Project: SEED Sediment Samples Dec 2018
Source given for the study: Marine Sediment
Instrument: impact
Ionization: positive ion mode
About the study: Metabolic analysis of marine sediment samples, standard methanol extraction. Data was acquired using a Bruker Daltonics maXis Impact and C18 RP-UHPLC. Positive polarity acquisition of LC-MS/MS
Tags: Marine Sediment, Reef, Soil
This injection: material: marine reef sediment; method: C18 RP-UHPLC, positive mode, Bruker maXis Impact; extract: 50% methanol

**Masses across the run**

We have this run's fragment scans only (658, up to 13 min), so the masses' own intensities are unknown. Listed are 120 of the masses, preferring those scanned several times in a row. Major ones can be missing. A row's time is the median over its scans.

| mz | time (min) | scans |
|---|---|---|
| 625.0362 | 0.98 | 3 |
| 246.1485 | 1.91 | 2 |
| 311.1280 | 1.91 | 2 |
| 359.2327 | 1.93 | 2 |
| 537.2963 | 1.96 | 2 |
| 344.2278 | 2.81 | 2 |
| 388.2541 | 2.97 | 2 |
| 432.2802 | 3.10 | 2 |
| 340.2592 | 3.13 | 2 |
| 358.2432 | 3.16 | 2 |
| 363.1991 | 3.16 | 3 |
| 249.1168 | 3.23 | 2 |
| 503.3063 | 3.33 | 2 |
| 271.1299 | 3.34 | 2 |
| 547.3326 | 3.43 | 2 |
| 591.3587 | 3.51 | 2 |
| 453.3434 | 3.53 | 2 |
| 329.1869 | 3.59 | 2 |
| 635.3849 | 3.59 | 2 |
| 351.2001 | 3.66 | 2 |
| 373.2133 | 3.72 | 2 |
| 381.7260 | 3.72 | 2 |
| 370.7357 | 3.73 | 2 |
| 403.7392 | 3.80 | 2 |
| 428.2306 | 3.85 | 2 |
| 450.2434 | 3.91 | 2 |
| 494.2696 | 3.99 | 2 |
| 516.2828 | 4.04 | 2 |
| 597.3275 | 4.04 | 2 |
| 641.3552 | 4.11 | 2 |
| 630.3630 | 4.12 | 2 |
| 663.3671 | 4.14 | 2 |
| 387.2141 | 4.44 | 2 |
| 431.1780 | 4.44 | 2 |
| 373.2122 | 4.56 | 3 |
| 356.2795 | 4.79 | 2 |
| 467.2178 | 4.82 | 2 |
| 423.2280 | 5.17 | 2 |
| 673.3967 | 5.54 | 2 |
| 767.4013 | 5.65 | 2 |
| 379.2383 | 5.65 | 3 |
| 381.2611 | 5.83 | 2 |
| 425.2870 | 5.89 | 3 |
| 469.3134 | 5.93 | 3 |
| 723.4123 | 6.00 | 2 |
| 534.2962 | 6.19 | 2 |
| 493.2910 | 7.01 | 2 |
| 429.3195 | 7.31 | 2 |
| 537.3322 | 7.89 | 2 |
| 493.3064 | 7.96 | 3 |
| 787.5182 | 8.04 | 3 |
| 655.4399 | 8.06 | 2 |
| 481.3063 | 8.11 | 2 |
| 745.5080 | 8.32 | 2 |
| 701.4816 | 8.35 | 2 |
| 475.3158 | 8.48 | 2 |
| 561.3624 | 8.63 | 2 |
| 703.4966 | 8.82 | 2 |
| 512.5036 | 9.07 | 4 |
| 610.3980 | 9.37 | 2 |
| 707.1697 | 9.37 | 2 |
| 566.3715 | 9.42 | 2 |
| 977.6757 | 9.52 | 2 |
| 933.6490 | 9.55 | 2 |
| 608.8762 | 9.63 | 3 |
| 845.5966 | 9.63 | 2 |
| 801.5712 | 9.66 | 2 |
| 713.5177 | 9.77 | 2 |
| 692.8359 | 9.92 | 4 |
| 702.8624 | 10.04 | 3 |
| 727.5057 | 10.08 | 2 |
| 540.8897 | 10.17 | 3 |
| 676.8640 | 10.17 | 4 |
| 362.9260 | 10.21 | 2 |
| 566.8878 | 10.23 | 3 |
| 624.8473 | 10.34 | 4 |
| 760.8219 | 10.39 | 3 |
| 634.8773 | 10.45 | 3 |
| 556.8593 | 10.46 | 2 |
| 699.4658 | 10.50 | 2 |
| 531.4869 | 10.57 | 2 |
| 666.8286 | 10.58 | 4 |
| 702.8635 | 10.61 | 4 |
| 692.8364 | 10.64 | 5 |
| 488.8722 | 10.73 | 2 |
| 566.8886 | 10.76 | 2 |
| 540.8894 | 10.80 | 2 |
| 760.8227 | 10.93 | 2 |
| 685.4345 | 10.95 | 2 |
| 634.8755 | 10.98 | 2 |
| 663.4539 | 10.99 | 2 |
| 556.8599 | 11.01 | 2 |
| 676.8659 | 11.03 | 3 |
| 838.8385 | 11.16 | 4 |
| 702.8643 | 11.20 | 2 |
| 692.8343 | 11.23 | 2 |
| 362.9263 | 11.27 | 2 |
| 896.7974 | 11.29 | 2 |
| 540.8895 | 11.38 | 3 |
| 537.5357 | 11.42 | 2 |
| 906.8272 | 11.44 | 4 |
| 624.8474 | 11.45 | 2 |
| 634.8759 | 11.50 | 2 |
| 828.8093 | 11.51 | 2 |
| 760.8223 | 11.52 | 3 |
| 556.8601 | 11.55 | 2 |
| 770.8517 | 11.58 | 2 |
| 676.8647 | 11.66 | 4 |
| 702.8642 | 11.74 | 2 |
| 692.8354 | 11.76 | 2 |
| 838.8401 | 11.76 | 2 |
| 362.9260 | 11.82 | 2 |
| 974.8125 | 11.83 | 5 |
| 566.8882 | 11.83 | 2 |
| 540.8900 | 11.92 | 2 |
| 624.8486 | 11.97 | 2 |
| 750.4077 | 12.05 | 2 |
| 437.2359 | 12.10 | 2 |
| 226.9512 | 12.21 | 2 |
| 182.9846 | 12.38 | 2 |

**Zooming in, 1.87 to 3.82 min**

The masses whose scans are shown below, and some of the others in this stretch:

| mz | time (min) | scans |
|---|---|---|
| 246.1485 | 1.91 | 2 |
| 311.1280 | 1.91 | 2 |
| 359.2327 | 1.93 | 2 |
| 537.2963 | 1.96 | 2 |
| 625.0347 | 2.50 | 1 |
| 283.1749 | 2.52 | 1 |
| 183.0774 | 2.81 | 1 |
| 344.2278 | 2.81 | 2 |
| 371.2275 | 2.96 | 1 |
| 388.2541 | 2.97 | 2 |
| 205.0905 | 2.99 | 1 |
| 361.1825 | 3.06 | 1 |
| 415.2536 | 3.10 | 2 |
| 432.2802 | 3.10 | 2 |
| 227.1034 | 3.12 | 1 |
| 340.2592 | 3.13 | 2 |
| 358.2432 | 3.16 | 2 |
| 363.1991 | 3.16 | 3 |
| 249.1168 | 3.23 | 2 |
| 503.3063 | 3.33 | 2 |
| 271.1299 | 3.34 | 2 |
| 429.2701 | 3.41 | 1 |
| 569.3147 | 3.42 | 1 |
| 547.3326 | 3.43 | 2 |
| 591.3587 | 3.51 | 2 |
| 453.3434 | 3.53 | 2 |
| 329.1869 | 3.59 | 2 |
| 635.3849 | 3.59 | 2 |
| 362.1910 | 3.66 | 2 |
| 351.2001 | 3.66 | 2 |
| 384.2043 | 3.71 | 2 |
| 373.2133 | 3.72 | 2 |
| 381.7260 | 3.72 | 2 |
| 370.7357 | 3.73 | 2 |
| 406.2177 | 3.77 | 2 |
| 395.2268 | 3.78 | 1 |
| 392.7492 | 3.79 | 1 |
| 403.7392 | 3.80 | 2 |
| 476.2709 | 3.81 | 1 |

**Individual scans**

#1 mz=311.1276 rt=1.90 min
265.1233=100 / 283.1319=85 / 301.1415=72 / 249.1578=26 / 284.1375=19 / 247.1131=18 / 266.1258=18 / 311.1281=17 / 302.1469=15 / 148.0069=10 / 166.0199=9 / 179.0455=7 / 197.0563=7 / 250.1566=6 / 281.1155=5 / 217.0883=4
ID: Tentative composition C19H19O4+.

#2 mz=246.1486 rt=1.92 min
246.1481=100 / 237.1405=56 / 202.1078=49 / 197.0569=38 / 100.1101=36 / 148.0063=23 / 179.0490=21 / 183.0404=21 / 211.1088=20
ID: Tentative composition C15H20NO2+. A better scan would help confirm this. Much of the strong signal is not assigned to this ion.

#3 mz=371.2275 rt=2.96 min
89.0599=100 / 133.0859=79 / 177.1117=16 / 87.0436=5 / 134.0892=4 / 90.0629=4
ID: C16H34O9, seen as [M+H]+; assigned to Octaethylene glycol, OCCOCCOCCOCCOCCOCCOCCOCCO. Likely class: Organooxygen compounds.
Possible structures for C16H34O9 [M+H]+ (probability):
Octaethylene glycol, OCCOCCOCCOCCOCCOCCOCCOCCO, p=92%
other, p=8%
Peak assignments:
87.0436 = C4H7O2+
89.0599 = C4H9O2+ from *CCOCCO
133.0859 = C6H13O3+ from *CCOCCOCCO
177.1117 = C8H17O4+ from *CCOCCOCCOCCO

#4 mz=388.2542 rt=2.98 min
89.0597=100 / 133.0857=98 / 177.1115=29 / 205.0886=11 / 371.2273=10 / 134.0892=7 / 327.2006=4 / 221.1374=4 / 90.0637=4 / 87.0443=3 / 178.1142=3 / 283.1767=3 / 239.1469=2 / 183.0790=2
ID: Elutes with scan 3, and together they fit one molecule, C16H34O9, as [M+H]+ there and [M+NH4]+ here. [M+NH4]+ of C16H34O9, probably Octaethylene glycol, OCCOCCOCCOCCOCCOCCOCCOCCO. Likely class: Organooxygen compounds.
Possible structures for C16H34O9 [M+NH4]+ (probability):
Octaethylene glycol, OCCOCCOCCOCCOCCOCCOCCOCCO, p=87%
other, p=13%
Peak assignments:
89.0597 = C4H9O2+ from *CCOCCO
133.0857 = C6H13O3+ from *CCOCCOCCO
177.1115 = C8H17O4+ from *CCOCCOCCOCCO
327.2006 = C14H31O8+ from *OCCOCCOCCOCCOCCOCCOCCO
371.2273 = C16H35O9+ loss of NH3

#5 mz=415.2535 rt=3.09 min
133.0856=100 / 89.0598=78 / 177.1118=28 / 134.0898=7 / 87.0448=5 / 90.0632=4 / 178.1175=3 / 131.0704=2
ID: Level 2: Nonaethylene glycol | C18H38O10 | [M+H]+ | OCCOCCOCCOCCOCCOCCOCCOCCOCCO. Belongs to Organic oxygen compounds > Organooxygen compounds.
Peak assignments:
87.0448 = C4H7O2+
89.0598 = C4H9O2+ from *CCOCCO
131.0704 = C6H11O3+
133.0856 = C6H13O3+ from *CCOCCOCCO
177.1118 = C8H17O4+ from *CCOCCOCCOCCO

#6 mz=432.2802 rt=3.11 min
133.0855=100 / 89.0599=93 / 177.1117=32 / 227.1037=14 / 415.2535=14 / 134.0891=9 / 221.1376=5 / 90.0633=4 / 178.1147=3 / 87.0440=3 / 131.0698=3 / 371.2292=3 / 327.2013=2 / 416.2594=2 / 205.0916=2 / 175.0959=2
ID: Comes out with scan 5, and the two masses fit one molecule, C18H38O10, as [M+H]+ there and [M+NH4]+ here. [M+NH4]+ of C18H38O10, probably Nonaethylene glycol, OCCOCCOCCOCCOCCOCCOCCOCCOCCO. Likely class: Organooxygen compounds.
Possible structures for C18H38O10 [M+NH4]+ (probability):
Nonaethylene glycol, OCCOCCOCCOCCOCCOCCOCCOCCOCCO, p=87%
other, p=13%
Peak assignments:
89.0599 = C4H9O2+ from *CCOCCO
133.0855 = C6H13O3+ from *CCOCCOCCO
177.1117 = C8H17O4+ from *CCOCCOCCOCCO
221.1376 = C10H21O5+ from *CCOCCOCCOCCOCCO
415.2535 = C18H39O10+ loss of NH3

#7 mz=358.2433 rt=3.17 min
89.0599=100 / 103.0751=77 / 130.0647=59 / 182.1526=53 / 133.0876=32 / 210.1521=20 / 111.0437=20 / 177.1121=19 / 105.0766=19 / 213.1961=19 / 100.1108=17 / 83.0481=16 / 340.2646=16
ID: Tentative composition C15H36NO8+. A better scan would help confirm this.
Peak assignments:
83.0481 = C5H7O+
89.0599 = C4H9O2+
103.0751 = C5H11O2+
111.0437 = C6H7O2+
177.1121 = C8H17O4+

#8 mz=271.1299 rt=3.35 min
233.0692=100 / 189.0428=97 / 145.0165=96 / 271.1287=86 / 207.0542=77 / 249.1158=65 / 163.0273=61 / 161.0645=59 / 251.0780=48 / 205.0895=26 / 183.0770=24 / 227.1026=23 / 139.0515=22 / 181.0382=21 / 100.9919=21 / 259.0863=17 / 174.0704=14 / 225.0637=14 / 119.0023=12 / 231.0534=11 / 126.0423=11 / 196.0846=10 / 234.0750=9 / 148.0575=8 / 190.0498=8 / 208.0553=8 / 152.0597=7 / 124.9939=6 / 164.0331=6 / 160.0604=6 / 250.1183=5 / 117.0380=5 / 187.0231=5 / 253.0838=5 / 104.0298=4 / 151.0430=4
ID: Likely calcium adduct ion: CaC9H24N2O3Na+.

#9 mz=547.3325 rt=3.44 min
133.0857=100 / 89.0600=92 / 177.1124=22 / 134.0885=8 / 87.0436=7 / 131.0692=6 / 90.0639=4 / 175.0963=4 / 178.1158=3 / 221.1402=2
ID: [M+H]+ of C24H50O13, probably dodecaethylene glycol, OCCOCCOCCOCCOCCOCCOCCOCCOCCOCCOCCOCCO. Likely class: Organooxygen compounds.
Possible structures for C24H50O13 [M+H]+ (probability):
dodecaethylene glycol, OCCOCCOCCOCCOCCOCCOCCOCCOCCOCCOCCOCCO, p=83%
other, p=17%
Peak assignments:
87.0436 = C4H7O2+
89.0600 = C4H9O2+ from *CCOCCO
131.0692 = C6H11O3+
133.0857 = C6H13O3+ from *CCOCCOCCO
175.0963 = C8H15O4+
177.1124 = C8H17O4+ from *CCOCCOCCOCCO

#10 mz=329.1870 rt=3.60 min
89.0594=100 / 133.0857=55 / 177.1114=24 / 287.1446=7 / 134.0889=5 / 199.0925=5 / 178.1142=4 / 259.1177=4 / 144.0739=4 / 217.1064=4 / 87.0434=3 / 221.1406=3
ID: Formula candidates: C17H30O4P+, score 0.09. Small ions: 133.0857 C6H13O3+, 89.0594 C4H9O2+.

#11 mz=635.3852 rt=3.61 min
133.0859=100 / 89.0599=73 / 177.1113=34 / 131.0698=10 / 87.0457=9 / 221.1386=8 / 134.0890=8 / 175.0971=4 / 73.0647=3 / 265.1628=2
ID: [M+H]+ of C28H58O15, probably HO-PEG14-OH, OCCOCCOCCOCCOCCOCCOCCOCCOCCOCCOCCOCCOCCOCCO. Likely class: Organooxygen compounds.
Possible structures for C28H58O15 [M+H]+ (probability):
HO-PEG14-OH, OCCOCCOCCOCCOCCOCCOCCOCCOCCOCCOCCOCCOCCOCCO, p=81%
other, p=19%
Peak assignments:
89.0599 = C4H9O2+ from *CCOCCO
131.0698 = C6H11O3+
133.0859 = C6H13O3+ from *CCOCCOCCO
177.1113 = C8H17O4+ from *CCOCCOCCOCCO
221.1386 = C10H21O5+ from *CCOCCOCCOCCOCCO

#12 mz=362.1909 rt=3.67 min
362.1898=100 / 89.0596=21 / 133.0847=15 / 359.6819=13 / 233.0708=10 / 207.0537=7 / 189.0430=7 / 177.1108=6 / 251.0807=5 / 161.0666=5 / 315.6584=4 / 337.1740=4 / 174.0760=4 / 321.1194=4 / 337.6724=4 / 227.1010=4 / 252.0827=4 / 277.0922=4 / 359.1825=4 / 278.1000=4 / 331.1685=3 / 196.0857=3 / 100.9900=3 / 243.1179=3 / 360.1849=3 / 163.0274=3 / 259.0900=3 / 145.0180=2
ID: Small ions: 174.0760 C7H12NO4+, 89.0596 C4H9O2+.

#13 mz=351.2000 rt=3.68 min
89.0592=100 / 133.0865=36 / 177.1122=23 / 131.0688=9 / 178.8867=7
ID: Tentative composition C16H31O8+.
Peak assignments:
89.0592 = C4H9O2+
133.0865 = C6H13O3+
177.1122 = C8H17O4+ loss of C8H14O4

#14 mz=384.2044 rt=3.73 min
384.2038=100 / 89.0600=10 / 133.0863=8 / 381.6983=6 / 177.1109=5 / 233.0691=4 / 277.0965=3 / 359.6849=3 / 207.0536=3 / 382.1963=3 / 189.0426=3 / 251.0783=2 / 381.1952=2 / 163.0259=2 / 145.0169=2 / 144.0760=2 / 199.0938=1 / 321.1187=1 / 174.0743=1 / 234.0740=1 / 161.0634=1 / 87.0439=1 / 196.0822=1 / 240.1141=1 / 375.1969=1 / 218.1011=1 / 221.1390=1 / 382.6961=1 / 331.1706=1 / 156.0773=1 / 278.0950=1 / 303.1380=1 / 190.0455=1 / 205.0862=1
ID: Small ions: 144.0760 C5H10N3O2+, 133.0863 C6H13O3+, 89.0600 C4H9O2+, 87.0439 C4H7O2+.

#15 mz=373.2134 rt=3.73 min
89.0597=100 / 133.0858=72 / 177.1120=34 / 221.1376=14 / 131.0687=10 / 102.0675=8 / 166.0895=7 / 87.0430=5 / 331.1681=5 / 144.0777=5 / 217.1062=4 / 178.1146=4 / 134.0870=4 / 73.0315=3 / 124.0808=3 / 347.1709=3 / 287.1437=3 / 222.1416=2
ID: Likely magnesium adduct ion: MgC17H35NO4S+.

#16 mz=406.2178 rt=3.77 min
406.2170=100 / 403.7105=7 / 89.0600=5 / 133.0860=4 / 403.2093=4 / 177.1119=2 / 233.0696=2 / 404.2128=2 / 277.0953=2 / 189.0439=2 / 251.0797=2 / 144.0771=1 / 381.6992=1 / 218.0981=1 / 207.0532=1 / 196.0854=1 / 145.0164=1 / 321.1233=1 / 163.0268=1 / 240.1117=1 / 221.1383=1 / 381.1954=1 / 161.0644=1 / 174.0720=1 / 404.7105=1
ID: Small ions: 133.0860 C6H13O3+, 89.0600 C4H9O2+.

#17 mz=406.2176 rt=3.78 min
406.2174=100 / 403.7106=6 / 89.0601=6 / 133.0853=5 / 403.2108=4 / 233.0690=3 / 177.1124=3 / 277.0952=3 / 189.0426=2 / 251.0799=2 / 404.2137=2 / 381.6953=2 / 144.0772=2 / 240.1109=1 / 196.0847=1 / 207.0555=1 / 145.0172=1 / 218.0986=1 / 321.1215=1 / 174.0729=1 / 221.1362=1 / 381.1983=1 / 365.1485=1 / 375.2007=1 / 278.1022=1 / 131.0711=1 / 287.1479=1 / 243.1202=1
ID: Small ions: 133.0853 C6H13O3+, 89.0601 C4H9O2+.

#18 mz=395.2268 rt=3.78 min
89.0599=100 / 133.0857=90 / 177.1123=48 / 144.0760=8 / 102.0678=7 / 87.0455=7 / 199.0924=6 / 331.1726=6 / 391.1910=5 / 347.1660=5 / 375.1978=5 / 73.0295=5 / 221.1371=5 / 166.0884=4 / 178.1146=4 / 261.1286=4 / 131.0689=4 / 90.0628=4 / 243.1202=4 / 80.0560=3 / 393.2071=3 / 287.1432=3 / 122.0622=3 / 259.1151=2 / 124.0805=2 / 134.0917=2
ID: Likely magnesium adduct ion: MgC18H33N3O5+.

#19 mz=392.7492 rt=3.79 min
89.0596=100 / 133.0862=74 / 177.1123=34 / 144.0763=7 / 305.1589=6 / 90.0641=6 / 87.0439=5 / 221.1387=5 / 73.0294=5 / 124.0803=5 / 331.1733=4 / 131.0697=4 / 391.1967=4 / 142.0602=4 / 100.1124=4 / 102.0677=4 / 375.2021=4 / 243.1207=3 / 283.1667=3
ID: Small ions: 144.0763 C5H10N3O2+, 133.0862 C6H13O3+, 89.0596 C4H9O2+, 87.0439 C4H7O2+.

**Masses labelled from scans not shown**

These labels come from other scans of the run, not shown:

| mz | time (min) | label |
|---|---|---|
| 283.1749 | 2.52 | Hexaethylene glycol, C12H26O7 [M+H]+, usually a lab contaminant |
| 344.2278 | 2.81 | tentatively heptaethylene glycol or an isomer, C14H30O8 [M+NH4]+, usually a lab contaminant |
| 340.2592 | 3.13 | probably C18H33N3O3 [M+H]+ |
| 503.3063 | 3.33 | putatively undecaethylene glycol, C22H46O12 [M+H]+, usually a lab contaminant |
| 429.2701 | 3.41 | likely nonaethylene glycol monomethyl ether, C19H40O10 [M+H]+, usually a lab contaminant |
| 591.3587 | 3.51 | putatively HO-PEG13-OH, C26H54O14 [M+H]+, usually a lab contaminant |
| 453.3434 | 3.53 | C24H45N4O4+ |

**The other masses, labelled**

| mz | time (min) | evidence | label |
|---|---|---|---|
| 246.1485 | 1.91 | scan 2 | tentatively C15H20NO2+ (the spectrum may be mixed) |
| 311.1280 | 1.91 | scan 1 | tentatively C19H19O4+ |
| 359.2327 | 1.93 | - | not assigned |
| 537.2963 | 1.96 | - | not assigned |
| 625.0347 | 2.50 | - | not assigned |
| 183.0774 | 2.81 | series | likely an ethoxylated polymer, in a series with steps of C2H4O |
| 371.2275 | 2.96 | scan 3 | Octaethylene glycol, C16H34O9 [M+H]+, usually a lab contaminant |
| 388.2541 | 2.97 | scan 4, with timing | probably [M+NH4]+ of the molecule that gives 371.2275 (Octaethylene glycol), usually a lab contaminant |
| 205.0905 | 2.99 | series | likely an ethoxylated polymer, in a series with steps of C2H4O |
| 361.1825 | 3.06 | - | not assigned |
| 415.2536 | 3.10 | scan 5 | putatively Nonaethylene glycol, C18H38O10 [M+H]+, usually a lab contaminant |
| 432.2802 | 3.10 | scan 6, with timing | probably [M+NH4]+ of the molecule that gives 415.2536 (putatively Nonaethylene glycol), usually a lab contaminant |
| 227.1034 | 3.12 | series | likely an ethoxylated polymer, in a series with steps of C2H4O |
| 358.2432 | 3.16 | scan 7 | tentatively C15H36NO8+ |
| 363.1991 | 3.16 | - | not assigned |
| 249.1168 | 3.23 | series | likely an ethoxylated polymer, in a series with steps of C2H4O |
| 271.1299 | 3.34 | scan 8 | probably a calcium adduct ion, in a PEG-type series, so probably a contaminant |
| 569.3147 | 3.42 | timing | probably [M+Na]+ of the molecule that gives 547.3326 (likely dodecaethylene glycol), usually a lab contaminant |
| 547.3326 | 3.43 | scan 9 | likely dodecaethylene glycol, C24H50O13 [M+H]+, usually a lab contaminant |
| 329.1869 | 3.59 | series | likely an ethoxylated polymer, in a series with steps of C2H4O |
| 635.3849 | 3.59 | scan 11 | likely HO-PEG14-OH, C28H58O15 [M+H]+, usually a lab contaminant |
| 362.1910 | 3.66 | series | likely an ethoxylated polymer, in a series with steps of C2H4O |
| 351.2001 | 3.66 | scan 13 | tentatively C16H31O8+, in a PEG-type series, so probably a contaminant |
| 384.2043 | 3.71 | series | likely an ethoxylated polymer, in a series with steps of C2H4O |
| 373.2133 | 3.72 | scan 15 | probably a magnesium adduct ion, in a PEG-type series, so probably a contaminant |
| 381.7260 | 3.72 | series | likely an ethoxylated polymer, in a series with steps of C2H4O |
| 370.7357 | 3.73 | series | likely an ethoxylated polymer, in a series with steps of C2H4O |
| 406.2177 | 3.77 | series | likely an ethoxylated polymer, in a series with steps of C2H4O |
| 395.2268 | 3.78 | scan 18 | probably a magnesium adduct ion, in a PEG-type series, so probably a contaminant |
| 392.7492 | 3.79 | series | likely an ethoxylated polymer, in a series with steps of C2H4O |
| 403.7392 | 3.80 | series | likely an ethoxylated polymer, in a series with steps of C2H4O |
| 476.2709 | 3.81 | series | likely an ethoxylated polymer, in a series with steps of C2H4O |

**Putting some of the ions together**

- At 2.96 min, 2 masses probably come from one molecule, Octaethylene glycol (C16H34O9), usually a lab contaminant: 371.2275 [M+H]+ and 388.2541 [M+NH4]+.
- At 3.10 min, 2 masses probably come from one molecule, putatively Nonaethylene glycol (C18H38O10), usually a lab contaminant: 415.2536 [M+H]+ and 432.2802 [M+NH4]+.
- At 3.43 min, 2 masses probably come from one molecule, likely dodecaethylene glycol (C24H50O13), usually a lab contaminant: 547.3326 [M+H]+ and 569.3147 [M+Na]+.